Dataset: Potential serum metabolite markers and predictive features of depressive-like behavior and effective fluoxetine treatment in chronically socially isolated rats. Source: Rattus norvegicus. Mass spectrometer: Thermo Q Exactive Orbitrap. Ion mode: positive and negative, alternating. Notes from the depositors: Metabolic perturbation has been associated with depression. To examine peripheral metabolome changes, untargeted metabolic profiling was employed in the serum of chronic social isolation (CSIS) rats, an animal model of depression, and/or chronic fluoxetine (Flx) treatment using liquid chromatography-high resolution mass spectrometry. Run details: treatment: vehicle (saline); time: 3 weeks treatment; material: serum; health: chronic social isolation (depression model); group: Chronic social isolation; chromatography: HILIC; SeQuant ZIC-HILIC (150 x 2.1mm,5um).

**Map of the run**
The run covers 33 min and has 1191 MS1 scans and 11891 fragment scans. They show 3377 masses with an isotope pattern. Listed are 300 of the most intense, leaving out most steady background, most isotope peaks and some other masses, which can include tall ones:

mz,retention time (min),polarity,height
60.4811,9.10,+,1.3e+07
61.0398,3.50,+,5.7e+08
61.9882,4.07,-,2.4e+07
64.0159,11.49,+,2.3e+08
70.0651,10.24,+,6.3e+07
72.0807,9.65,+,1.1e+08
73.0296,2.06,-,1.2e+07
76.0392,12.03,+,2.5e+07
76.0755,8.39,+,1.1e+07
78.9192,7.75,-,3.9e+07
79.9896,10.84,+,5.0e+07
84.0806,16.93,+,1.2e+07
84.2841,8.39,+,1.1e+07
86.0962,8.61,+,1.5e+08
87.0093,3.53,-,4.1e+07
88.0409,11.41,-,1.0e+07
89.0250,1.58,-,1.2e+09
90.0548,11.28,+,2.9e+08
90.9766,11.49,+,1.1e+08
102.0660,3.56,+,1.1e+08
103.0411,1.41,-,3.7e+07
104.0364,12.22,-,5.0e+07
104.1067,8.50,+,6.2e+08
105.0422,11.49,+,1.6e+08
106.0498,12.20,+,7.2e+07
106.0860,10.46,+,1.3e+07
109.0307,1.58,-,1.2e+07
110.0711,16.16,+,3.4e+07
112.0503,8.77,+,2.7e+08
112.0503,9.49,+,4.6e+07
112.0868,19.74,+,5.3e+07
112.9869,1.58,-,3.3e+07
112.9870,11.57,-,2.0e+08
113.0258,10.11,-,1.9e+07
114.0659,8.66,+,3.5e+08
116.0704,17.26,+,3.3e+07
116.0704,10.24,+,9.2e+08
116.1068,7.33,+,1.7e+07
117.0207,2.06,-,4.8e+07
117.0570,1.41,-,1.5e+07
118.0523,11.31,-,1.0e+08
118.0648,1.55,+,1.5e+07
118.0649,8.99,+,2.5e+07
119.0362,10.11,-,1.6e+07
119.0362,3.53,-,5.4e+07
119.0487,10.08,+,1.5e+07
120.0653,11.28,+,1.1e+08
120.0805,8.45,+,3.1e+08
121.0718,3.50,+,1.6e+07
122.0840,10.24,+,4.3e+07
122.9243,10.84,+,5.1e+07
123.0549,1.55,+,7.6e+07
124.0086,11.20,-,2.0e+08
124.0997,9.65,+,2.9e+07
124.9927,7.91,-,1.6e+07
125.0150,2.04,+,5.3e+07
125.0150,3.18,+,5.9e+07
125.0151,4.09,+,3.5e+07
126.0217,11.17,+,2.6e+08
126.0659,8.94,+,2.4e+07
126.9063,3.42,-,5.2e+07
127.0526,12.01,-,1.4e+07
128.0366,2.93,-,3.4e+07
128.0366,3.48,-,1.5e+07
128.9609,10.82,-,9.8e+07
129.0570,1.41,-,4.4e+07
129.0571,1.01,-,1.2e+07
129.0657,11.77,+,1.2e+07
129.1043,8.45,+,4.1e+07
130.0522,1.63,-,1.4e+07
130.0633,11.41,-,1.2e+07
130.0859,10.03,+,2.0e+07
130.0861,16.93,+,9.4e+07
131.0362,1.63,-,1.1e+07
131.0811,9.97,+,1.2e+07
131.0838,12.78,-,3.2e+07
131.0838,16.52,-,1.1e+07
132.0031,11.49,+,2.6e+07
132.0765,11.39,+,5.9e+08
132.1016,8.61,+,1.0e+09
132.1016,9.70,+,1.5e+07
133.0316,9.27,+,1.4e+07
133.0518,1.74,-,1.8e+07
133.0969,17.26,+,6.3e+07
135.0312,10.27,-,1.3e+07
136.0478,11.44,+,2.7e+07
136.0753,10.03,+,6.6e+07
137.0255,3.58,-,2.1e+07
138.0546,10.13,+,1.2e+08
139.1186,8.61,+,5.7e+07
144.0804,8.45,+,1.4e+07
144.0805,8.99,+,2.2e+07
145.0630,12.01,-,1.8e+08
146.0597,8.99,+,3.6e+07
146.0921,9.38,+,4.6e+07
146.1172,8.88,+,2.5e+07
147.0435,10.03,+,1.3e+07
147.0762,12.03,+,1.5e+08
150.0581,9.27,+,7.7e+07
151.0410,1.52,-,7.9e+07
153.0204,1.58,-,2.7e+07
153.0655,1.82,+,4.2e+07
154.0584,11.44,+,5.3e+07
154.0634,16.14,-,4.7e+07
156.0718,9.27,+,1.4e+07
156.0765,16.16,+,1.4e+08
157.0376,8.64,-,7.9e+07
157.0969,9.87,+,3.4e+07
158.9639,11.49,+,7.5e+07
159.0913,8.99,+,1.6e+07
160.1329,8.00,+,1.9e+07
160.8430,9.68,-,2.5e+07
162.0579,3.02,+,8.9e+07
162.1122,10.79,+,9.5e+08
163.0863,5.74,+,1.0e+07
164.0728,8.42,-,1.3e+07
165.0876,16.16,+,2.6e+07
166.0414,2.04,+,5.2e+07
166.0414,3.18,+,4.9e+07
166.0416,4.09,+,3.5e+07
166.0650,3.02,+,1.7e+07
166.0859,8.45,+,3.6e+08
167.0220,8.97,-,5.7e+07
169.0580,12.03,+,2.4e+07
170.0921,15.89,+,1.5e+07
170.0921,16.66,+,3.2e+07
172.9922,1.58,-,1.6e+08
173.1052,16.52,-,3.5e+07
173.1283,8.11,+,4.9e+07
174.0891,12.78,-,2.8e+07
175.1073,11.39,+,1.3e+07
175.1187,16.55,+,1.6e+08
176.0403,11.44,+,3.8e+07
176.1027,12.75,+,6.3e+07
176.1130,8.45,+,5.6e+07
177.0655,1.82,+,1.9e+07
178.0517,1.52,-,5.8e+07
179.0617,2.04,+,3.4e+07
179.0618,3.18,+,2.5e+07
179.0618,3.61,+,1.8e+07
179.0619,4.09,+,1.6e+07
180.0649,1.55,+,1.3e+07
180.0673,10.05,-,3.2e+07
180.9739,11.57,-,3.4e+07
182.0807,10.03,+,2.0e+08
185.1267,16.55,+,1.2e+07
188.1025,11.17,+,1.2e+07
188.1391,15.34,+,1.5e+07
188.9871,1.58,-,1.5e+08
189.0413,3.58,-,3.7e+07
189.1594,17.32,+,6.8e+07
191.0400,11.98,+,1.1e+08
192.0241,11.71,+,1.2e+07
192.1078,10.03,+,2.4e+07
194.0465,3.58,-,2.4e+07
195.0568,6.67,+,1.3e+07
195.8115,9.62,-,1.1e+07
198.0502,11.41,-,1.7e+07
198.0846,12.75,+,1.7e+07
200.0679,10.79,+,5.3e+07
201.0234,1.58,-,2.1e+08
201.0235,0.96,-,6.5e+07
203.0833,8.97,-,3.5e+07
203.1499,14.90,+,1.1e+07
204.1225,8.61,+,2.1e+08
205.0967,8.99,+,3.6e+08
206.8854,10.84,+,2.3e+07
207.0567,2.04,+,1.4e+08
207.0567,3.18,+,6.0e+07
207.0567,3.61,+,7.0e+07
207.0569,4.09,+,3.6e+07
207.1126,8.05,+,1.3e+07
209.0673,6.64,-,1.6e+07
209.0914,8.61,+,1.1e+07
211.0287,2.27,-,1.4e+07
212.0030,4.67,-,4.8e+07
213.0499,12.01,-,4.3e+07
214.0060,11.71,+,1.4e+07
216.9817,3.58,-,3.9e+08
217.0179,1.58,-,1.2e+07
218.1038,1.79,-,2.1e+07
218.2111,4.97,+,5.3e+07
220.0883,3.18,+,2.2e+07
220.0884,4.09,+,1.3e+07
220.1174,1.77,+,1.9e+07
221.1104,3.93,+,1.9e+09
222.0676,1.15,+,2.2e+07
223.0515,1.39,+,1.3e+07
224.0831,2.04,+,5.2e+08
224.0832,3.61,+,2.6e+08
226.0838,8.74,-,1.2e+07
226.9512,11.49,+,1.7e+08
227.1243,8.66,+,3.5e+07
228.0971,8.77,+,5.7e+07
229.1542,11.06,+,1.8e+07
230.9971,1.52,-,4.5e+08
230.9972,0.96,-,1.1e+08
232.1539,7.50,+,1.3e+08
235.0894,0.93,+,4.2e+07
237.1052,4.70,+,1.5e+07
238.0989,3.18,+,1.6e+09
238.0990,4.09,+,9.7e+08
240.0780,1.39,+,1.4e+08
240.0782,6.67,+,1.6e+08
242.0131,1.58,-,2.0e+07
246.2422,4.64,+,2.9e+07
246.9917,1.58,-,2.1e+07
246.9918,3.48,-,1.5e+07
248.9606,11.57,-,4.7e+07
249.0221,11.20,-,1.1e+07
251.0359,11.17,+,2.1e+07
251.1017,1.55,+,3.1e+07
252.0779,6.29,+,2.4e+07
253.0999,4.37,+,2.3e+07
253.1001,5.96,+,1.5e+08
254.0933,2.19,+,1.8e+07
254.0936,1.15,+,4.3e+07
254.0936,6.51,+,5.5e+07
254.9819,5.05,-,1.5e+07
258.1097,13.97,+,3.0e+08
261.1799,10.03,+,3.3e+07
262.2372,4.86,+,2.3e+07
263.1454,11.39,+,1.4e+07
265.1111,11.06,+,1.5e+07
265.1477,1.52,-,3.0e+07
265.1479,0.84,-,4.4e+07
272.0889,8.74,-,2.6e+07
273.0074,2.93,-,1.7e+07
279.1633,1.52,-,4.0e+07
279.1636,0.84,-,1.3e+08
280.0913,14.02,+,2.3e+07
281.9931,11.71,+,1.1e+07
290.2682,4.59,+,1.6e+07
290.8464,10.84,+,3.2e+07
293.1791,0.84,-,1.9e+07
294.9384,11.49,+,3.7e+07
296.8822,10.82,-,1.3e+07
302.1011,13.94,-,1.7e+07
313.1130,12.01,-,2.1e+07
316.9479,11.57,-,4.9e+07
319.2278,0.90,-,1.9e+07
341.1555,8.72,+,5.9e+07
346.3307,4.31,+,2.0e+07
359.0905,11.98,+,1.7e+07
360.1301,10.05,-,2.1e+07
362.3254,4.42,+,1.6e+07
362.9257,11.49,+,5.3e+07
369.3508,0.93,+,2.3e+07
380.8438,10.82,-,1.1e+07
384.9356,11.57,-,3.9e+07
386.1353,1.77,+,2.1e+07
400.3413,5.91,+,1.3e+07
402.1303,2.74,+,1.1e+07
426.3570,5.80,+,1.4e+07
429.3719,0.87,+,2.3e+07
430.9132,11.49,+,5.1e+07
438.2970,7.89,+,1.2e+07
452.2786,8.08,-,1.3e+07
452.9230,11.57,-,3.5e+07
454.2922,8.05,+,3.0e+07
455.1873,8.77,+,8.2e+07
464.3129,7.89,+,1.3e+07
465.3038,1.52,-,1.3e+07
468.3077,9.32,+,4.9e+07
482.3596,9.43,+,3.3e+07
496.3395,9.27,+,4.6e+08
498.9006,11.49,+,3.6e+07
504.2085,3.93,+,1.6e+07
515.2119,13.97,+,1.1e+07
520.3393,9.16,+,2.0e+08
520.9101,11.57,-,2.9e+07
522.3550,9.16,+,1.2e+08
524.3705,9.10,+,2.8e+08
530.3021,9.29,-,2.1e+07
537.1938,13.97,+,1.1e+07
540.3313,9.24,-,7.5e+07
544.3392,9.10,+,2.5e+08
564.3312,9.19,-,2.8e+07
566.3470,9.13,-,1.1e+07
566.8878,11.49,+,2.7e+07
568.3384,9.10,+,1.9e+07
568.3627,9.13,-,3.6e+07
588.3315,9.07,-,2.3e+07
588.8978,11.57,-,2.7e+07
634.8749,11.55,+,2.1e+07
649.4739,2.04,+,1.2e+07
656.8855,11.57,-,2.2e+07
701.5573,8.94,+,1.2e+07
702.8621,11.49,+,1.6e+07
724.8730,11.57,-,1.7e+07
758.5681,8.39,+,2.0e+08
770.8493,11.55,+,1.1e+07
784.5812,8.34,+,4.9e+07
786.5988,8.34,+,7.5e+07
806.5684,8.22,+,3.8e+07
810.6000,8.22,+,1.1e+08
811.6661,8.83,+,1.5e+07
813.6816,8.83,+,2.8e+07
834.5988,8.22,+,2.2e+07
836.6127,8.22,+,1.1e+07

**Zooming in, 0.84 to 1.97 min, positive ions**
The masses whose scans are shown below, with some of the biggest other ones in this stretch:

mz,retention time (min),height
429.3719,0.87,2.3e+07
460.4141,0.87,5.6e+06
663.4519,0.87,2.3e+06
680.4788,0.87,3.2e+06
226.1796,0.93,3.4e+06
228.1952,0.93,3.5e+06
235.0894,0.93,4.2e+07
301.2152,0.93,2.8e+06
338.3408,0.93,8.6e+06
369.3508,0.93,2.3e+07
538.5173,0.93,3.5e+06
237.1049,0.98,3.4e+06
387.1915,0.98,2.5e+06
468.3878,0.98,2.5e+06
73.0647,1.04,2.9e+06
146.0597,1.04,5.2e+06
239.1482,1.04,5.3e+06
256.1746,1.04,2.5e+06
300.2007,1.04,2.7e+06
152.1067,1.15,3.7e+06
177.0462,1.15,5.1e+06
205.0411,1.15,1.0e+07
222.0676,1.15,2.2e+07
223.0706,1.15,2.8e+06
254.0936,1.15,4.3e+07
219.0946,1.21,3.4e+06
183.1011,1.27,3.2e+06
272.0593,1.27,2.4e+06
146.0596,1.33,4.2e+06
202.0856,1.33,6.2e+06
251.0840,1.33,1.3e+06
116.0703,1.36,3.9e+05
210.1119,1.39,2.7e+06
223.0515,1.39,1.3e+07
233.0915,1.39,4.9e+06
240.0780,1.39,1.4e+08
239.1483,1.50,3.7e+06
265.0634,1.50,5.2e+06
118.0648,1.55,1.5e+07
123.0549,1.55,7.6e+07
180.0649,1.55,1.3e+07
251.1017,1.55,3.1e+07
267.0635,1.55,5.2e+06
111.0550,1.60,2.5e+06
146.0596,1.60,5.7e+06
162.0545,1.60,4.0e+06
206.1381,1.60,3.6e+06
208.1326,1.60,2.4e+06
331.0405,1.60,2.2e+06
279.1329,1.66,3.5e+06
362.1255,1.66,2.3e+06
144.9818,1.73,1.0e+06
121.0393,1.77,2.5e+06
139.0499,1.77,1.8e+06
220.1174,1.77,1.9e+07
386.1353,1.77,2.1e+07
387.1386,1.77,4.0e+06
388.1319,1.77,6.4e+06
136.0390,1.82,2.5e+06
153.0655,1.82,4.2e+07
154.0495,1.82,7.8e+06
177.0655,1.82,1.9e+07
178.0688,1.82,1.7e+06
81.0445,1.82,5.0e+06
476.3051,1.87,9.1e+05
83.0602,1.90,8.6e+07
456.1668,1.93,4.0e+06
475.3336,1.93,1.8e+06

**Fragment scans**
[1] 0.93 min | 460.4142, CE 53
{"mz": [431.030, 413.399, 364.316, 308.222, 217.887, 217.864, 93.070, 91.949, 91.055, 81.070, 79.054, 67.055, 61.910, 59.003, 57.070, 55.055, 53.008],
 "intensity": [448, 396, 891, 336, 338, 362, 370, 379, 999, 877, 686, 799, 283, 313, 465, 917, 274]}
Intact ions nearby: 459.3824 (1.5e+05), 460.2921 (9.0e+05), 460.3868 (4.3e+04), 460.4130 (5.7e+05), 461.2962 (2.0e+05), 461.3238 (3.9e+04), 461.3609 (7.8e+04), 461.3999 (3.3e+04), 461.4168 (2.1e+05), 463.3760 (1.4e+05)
Tentative composition C30H54NO2+. The spectrum may be mixed.
Peak assignments: 93.070 = C7H9+ | 91.055 = C7H7+ | 81.070 = C6H9+ | 79.054 = C6H7+ | 67.055 = C5H7+ | 57.070 = C4H9+ | 55.055 = C4H7+

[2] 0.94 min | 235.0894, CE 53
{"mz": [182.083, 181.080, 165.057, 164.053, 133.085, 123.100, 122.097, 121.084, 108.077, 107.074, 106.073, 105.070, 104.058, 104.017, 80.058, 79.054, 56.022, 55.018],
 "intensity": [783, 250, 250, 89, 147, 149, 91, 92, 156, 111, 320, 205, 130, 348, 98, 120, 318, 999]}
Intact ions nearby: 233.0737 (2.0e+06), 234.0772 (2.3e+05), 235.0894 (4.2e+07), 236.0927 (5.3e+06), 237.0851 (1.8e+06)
Tentative composition C12H15N2OS+.

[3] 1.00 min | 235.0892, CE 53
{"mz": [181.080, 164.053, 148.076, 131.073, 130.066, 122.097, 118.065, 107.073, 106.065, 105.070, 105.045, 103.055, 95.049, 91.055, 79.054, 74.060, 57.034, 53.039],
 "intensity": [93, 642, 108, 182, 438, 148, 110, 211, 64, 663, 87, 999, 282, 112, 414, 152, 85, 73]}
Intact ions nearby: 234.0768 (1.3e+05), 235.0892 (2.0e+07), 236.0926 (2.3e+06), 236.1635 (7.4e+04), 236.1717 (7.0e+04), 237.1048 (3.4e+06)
Ion C12H15N2OS+, likely [M+H]+ of C12H14N2OS; structure open. Class: Benzene and substituted derivatives. This scan alone may not settle the call.
Peak assignments: 181.080 = C9H13N2S+ loss of C3H2O | 164.053 = C9H10NS+ loss of C3H5NO | 148.076 = C9H10NO+ loss of C3H5NS | 131.073 = C9H9N+• | 130.066 = C9H8N+ | 122.097 = C8H12N+ | 118.065 = C8H8N+ | 107.073 = C7H9N+• | 106.065 = C7H8N+ | 105.070 = C8H9+ | 105.045 = C6H5N2+ | 103.055 = C8H7+ | 95.049 = C6H7O+ | 91.055 = C7H7+ | 79.054 = C6H7+ | 74.060 = C3H8NO+ | 57.034 = C3H5O+ | 53.039 = C4H5+
Possible structures for C12H14N2OS [M+H]+ (probability): 44% 2-(2,6-dimethylphenyl)imino-1,3-thiazinan-4-one, Cc1cccc(C)c1N=C1NC(=O)CCS1 | 12% 2-(2,4-dimethylphenyl)imino-1,3-thiazinan-4-one, Cc1ccc(N=C2NC(=O)CCS2)c(C)c1 | 44% not listed

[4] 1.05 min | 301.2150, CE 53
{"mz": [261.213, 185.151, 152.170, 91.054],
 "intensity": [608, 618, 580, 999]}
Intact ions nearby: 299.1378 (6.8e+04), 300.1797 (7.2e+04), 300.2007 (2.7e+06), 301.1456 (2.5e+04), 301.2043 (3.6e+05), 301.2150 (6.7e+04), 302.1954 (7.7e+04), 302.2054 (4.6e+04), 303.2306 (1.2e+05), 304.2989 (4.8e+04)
Tentative composition C20H29O2+. Much of the strong signal is not assigned to this ion. The spectrum may be mixed.

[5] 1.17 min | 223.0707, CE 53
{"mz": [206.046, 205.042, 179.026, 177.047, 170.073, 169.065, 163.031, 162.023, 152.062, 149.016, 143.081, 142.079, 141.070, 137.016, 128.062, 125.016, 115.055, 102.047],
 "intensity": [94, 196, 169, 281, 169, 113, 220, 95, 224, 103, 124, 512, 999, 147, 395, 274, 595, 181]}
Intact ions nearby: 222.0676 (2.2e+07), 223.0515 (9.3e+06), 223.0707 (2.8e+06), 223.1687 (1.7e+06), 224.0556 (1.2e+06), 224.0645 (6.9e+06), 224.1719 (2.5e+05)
Ion formula C12H13ClNO+; adduct and structure open. Class: Benzene and substituted derivatives. The selected precursor is its M+1 isotope peak. The spectrum may be mixed.

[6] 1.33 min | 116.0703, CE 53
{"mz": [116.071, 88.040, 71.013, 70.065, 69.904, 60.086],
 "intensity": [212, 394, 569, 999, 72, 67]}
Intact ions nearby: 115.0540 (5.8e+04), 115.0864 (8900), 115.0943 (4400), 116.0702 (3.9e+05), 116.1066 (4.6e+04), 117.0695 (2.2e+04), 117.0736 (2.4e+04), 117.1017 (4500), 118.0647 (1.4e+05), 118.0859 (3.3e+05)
Ion C5H10NO2+, likely [M+H]+ of C5H9NO2; structure open.
Peak assignments: 116.071 = precursor | 88.040 = C3H6NO2+ loss of C2H4 | 71.013 = C3H3O2+ loss of C2H7N | 70.065 = C4H8N+ loss of CH2O2
Possible structures for C5H9NO2 [M+H]+ (probability): 41% Proline, O=C(O)C1CCCN1 | 59% not listed

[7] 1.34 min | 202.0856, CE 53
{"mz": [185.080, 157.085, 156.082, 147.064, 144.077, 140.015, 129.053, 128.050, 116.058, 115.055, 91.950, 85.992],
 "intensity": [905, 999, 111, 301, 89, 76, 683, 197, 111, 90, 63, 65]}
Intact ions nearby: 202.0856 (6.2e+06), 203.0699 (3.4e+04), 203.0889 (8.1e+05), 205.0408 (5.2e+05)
Tentative composition C12H12NO2+. Much of the strong signal is not assigned to this ion.

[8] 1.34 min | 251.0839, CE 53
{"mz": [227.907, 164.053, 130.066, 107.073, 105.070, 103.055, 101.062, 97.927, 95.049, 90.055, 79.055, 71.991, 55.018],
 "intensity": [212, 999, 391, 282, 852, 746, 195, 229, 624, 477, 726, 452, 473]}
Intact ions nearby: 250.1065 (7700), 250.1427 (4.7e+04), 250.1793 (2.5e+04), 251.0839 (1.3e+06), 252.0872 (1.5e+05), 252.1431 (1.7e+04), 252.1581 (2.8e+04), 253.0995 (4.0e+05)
Tentative formulas, best first: C12H15N2O2S+, score 0.82. The first would be C12H14N2O2S as [M+H]+. Assuming C12H15N2O2S+: fragment formulas: 164.053 C9H10NS+, 130.066 C9H8N+, 105.070 C8H9+, 103.055 C8H7+, 95.049 C6H7O+, 90.055 C3H8NO2+, 79.055 C6H7+, 71.991 C2H2NS+, 55.018 C3H3O+.

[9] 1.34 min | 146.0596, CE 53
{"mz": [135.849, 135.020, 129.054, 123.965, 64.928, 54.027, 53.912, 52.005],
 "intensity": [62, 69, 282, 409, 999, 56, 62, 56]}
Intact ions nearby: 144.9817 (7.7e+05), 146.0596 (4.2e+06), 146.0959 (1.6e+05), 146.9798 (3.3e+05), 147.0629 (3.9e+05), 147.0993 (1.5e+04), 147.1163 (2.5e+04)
Tentative composition C9H8NO+. This scan alone may not settle the call. Much of the strong signal is not assigned to this ion.

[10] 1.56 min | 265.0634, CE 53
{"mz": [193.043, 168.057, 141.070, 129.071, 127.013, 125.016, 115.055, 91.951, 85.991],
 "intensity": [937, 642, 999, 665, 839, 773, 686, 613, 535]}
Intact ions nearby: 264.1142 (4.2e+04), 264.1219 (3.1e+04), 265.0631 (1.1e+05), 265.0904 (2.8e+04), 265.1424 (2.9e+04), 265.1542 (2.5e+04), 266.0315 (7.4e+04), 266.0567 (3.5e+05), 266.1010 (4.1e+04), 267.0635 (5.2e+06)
Ion C12H13N2O3S+, likely [M+H]+ of C12H12N2O3S; structure open. Class: Diazanaphthalenes. This scan alone may not settle the call. The spectrum may be mixed.
Peak assignments: 193.043 = C9H9N2OS+ loss of C3H4O2 | 168.057 = C12H8O+• | 141.070 = C11H9+ | 129.071 = C10H9+ | 115.055 = C9H7+

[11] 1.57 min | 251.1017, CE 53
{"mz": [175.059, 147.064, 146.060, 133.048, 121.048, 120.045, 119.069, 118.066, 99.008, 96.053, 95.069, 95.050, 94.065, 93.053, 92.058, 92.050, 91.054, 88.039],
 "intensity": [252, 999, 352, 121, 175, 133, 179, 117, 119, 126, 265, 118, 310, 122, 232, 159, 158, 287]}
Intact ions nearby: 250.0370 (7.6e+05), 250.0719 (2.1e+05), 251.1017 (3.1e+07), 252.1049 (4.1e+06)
Ion formula C12H15N2O4+; adduct and structure open. This scan alone may not settle the call.

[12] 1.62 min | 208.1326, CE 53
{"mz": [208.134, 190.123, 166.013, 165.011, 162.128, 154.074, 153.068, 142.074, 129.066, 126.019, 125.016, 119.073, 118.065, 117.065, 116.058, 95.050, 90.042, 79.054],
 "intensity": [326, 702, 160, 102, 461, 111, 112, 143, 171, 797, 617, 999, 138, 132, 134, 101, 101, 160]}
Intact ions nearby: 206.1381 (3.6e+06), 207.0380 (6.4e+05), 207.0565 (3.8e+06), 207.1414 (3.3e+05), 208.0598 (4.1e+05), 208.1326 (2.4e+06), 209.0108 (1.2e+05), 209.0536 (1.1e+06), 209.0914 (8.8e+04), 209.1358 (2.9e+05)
Ion formula C12H18NO2+; adduct and structure open.

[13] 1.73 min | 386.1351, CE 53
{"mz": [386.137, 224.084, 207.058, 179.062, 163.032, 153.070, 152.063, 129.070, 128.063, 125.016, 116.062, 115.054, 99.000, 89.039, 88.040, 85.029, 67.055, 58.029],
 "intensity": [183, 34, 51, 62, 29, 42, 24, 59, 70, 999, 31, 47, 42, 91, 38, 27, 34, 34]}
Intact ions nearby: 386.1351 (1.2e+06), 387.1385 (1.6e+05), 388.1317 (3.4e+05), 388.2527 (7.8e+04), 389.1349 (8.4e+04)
Tentative formulas, best first: C17H25NO7P+, score 0.49.

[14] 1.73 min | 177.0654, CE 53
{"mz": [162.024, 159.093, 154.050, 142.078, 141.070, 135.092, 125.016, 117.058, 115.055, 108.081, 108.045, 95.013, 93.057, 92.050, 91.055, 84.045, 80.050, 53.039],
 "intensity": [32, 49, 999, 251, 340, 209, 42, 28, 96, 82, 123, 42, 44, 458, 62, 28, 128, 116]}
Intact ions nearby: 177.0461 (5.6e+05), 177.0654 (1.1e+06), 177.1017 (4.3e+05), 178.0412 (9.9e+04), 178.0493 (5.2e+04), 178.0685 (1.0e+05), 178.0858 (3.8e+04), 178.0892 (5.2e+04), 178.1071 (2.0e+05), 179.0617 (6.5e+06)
Tentative composition C9H9N2O2+. Much of the strong signal is not assigned to this ion.

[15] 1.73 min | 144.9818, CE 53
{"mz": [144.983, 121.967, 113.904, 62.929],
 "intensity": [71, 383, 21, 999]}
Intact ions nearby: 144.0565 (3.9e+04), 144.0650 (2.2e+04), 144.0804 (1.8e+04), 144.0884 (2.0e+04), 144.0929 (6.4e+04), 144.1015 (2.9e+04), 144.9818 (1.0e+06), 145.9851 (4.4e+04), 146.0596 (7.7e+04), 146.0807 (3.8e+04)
Reads as inorganic or metal-containing ion. This scan alone may not settle the call.

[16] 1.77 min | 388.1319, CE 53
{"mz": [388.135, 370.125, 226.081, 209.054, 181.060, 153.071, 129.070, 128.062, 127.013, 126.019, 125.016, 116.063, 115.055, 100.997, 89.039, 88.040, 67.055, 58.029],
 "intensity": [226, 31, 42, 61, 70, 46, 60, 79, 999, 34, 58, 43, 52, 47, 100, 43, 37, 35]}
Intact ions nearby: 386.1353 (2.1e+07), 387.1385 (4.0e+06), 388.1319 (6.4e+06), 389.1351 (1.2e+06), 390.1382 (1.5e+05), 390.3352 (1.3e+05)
Not annotated.

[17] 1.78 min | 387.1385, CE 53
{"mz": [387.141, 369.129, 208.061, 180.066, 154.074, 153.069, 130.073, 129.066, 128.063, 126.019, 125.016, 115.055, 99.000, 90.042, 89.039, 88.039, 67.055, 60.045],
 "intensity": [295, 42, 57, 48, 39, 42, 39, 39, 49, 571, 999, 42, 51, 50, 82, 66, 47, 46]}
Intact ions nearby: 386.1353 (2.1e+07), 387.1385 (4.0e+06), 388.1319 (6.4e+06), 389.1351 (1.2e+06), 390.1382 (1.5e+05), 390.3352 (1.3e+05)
No confident match or formula.

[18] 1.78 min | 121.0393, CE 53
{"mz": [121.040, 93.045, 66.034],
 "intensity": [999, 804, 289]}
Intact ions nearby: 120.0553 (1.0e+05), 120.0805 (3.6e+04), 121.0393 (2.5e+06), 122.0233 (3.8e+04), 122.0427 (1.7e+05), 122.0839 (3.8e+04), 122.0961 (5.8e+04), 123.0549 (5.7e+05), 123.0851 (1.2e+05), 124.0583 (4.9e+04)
Ion formula C6H5N2O+; adduct and structure open.
Peak assignments: 121.040 = precursor | 93.045 = C5H5N2+ loss of CO | 66.034 = C4H4N+ loss of C2HNO

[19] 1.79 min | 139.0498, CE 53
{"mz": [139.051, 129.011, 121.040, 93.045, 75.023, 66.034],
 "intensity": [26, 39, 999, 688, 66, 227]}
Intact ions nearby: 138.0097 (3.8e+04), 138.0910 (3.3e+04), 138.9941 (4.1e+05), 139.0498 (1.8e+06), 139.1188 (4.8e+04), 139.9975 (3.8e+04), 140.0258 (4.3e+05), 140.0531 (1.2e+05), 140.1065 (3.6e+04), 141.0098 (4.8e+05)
[M+H]+ of C6H6N2O2; probably Urocanic acid, O=C(O)C=Cc1cnc[nH]1 or a near isomer.
Peak assignments: 139.051 = precursor | 121.040 = C6H5N2O+ loss of H2O | 93.045 = C5H5N2+ loss of CH2O2 | 66.034 = C4H4N+ loss of C2H3NO2
Possible structures for C6H6N2O2 [M+H]+ (probability): 39% Urocanic acid, O=C(O)C=Cc1cnc[nH]1 | 61% not listed

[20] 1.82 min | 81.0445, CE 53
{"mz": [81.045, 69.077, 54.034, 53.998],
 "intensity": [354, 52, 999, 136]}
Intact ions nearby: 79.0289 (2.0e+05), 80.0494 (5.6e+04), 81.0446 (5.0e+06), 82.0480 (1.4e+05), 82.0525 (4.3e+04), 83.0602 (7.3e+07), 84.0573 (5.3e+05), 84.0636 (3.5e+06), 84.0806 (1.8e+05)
Ion C4H5N2+, likely [M+H]+ of C4H4N2; structure open.
Peak assignments: 81.045 = precursor | 54.034 = C3H4N+ loss of HCN

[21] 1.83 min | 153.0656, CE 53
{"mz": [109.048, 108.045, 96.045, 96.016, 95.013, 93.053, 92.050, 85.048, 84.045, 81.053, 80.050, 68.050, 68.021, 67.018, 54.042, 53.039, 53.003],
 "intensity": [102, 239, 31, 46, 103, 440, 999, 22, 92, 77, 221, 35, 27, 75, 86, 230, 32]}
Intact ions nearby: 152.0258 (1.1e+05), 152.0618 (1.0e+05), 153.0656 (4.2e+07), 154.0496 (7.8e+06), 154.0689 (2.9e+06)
[M+H]+ of C7H8N2O2, probably N1-Methyl-4-pyridone-3-carboxamide, Cn1ccc(=O)c(C(N)=O)c1. Class: Pyridines and derivatives.
Peak assignments: 108.045 = C6H6NO+ loss of CH3NO | 95.013 = C5H3O2+ loss of C2H6N2 | 92.050 = C6H6N+ loss of CH3NO2 | 84.045 = C4H6NO+ loss of C3H3NO | 80.050 = C5H6N+ loss of C2H3NO2 | 67.018 = C4H3O+ loss of C3H6N2O | 53.039 = C4H5+
Possible structures for C7H8N2O2 [M+H]+ (probability): 89% N1-Methyl-4-pyridone-3-carboxamide, Cn1ccc(=O)c(C(N)=O)c1 | 3% N1-Methyl-2-pyridone-5-carboxamide, Cn1cc(C(N)=O)ccc1=O | 8% not listed

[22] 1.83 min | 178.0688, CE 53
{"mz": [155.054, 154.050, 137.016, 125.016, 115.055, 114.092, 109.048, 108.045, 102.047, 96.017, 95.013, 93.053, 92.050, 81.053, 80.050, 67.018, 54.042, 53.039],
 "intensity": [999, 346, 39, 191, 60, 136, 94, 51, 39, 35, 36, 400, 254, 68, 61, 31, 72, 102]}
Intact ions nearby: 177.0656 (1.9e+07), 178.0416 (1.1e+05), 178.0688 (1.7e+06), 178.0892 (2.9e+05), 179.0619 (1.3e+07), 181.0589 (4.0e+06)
Tentative composition C9H9N2O2+. The selected precursor is its M+1 isotope peak.

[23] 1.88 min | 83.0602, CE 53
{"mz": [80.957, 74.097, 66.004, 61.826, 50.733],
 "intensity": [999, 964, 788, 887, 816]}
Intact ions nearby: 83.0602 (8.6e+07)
Tentative composition C4H7N2+. Much of the strong signal is not assigned to this ion.

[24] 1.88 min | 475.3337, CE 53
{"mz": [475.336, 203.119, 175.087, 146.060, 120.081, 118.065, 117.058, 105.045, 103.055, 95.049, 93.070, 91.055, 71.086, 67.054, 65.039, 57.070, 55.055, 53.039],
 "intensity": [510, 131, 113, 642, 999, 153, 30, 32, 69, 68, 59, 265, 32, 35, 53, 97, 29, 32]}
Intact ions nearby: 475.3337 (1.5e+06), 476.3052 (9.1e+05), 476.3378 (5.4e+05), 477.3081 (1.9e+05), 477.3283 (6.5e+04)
Tentative formulas, best first: C28H47N2O2S+, score 0.11.

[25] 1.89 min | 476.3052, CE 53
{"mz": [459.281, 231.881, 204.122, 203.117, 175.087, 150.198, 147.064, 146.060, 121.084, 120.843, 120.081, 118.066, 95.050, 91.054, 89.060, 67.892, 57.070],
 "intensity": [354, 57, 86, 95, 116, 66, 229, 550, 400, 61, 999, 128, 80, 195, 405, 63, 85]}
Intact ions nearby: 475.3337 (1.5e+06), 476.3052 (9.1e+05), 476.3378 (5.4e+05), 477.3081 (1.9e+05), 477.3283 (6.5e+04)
Tentative composition C20H46NO11+. This scan alone may not settle the call.
Peak assignments: 459.281 = C20H43O11+ loss of NH3 | 95.050 = C6H7O+ | 91.054 = C7H7+ | 89.060 = C4H9O2+ | 57.070 = C4H9+

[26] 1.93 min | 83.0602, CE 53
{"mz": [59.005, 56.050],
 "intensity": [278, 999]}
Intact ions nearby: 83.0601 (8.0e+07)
Ion C4H7N2+, likely [M+H]+ of C4H6N2; structure open. This scan alone may not settle the call.
Peak assignments: 56.050 = C3H6N+ loss of HCN
Possible structures for C4H6N2 [M+H]+ (probability): 34% Fomepizole, Cc1cn[nH]c1 | 6% 4-methylimidazole, Cc1cnc[nH]1 | 60% not listed

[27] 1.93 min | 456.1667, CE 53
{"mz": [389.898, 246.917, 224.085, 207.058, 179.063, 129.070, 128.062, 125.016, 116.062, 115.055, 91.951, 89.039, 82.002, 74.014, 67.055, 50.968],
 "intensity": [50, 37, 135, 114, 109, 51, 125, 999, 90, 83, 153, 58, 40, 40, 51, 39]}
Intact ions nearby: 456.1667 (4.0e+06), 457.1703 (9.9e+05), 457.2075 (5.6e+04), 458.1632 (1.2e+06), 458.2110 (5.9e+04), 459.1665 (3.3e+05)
Tentative formulas, best first: C22H26ClF3N3O2+, score 0.62. The first would be C22H25ClF3N3O2 as [M+H]+. Assuming C22H26ClF3N3O2+: peaks explained: 129.070 C10H9+, 128.062 C5H7FN3+, 116.062 C4H7FN3+, 115.055 C9H7+, 67.055 C5H7+.

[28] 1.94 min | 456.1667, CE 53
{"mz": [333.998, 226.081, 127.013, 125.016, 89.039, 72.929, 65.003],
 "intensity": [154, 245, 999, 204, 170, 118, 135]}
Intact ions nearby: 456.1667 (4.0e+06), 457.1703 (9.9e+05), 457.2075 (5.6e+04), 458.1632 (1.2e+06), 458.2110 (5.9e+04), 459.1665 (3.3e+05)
Tentative formulas, best first: C22H26ClF3N3O2+, score 0.59. The first would be C22H25ClF3N3O2 as [M+H]+. Assuming C22H26ClF3N3O2+: assigned product ions: 127.013 C4H6ClF2+, 89.039 C7H5+, 65.003 C4HO+.

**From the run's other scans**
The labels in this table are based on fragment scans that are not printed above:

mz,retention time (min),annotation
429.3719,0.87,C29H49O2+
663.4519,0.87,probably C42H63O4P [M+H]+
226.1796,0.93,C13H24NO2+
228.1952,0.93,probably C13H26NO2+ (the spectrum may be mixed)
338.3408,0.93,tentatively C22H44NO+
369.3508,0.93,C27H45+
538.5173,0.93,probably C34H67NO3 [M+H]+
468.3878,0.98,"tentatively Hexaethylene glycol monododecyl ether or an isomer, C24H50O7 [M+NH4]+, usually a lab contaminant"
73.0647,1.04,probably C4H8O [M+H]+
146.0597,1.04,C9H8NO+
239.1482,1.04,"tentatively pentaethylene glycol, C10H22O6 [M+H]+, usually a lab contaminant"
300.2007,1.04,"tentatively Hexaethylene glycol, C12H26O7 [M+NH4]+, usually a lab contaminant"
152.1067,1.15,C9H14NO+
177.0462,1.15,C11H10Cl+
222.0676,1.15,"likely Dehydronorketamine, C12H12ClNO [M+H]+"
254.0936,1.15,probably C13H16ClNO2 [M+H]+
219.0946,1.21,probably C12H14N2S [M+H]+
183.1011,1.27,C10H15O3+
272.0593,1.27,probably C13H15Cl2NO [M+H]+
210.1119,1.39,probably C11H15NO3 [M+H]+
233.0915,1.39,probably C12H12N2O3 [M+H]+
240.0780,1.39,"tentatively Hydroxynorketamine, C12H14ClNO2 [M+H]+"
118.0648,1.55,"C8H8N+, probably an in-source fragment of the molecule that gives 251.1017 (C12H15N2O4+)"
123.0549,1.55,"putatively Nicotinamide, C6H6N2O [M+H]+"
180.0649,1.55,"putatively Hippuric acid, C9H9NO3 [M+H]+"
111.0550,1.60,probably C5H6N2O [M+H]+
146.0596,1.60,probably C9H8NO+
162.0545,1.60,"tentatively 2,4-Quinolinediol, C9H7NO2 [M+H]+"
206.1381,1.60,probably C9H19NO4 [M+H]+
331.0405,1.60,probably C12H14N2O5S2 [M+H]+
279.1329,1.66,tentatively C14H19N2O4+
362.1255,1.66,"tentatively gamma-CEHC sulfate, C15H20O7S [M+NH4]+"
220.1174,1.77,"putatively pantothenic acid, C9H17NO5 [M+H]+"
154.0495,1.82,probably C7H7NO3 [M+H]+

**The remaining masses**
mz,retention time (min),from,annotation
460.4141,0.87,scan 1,tentatively C30H54NO2+ (the spectrum may be mixed)
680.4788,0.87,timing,probably [M+NH4]+ of the molecule that gives 663.4519 (C42H63O4P)
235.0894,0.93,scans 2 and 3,probably C12H14N2OS [M+H]+
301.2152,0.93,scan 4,tentatively C20H29O2+ (the spectrum may be mixed)
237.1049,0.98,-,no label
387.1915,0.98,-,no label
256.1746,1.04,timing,"probably [M+NH4]+ of the molecule that gives 239.1482 (tentatively pentaethylene glycol), usually a lab contaminant"
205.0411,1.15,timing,probably [M+H-NH3]+ of the molecule that gives 222.0676 (likely Dehydronorketamine)
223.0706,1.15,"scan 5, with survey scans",probably an isotope peak of 222.0676
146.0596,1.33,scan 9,tentatively C9H8NO+ (the spectrum may be mixed)
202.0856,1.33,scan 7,tentatively C12H12NO2+ (the spectrum may be mixed)
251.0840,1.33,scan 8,no label
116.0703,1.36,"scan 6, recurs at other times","probably C5H9NO2 [M+H]+ (perhaps background, or a peak's tail)"
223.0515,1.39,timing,probably [M+H-NH3]+ of the molecule that gives 240.0780 (tentatively Hydroxynorketamine)
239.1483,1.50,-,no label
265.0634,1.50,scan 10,probably C12H12N2O3S [M+H]+ (the spectrum may be mixed)
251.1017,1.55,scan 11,probably C12H15N2O4+
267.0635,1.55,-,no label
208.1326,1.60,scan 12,probably C12H18NO2+
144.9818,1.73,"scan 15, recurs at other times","probably an inorganic or metal-containing ion (perhaps background, or a peak's tail)"
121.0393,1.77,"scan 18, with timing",probably [M+H-H2O]+ of the molecule that gives 139.0499 (likely Urocanic acid or an isomer)
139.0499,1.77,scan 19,"likely Urocanic acid or an isomer, C6H6N2O2 [M+H]+"
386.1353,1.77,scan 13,no label
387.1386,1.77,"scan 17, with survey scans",probably an isotope peak of 386.1353
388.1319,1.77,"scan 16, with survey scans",probably an isotope peak of 386.1353
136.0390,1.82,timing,probably [M+H-H2O]+ of the molecule that gives 154.0495 (C7H7NO3)
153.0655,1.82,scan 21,"likely N1-Methyl-4-pyridone-3-carboxamide, C7H8N2O2 [M+H]+"
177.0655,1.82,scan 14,tentatively C9H9N2O2+ (the spectrum may be mixed)
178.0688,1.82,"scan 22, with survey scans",probably an isotope peak of 177.0655
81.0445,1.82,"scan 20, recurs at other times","probably C4H4N2 [M+H]+ (perhaps background, or a peak's tail)"
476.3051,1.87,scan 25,"tentatively C20H46NO11+, in a PEG-type series, so probably a contaminant"
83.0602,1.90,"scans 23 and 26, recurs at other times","probably C4H6N2 [M+H]+ (perhaps background, or a peak's tail)"
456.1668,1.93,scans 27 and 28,no label
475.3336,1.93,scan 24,no label

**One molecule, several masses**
- At 0.87 min, 2 masses probably come from one molecule, C42H63O4P: 663.4519 [M+H]+ and 680.4788 [M+NH4]+.
- At 1.04 min, 2 masses probably come from one molecule, tentatively pentaethylene glycol (C10H22O6), usually a lab contaminant: 239.1482 [M+H]+ and 256.1746 [M+NH4]+.
- At 1.15 min, 2 masses probably come from one molecule, likely Dehydronorketamine (C12H12ClNO): 222.0676 [M+H]+ and 205.0411 [M+H-NH3]+.
- At 1.39 min, 2 masses probably come from one molecule, tentatively Hydroxynorketamine (C12H14ClNO2): 240.0780 [M+H]+ and 223.0515 [M+H-NH3]+.
- At 1.77 min, 2 masses probably come from one molecule, likely Urocanic acid or an isomer (C6H6N2O2): 139.0499 [M+H]+ and 121.0393 [M+H-H2O]+.
- At 1.82 min, 2 masses probably come from one molecule, C7H7NO3: 154.0495 [M+H]+ and 136.0390 [M+H-H2O]+.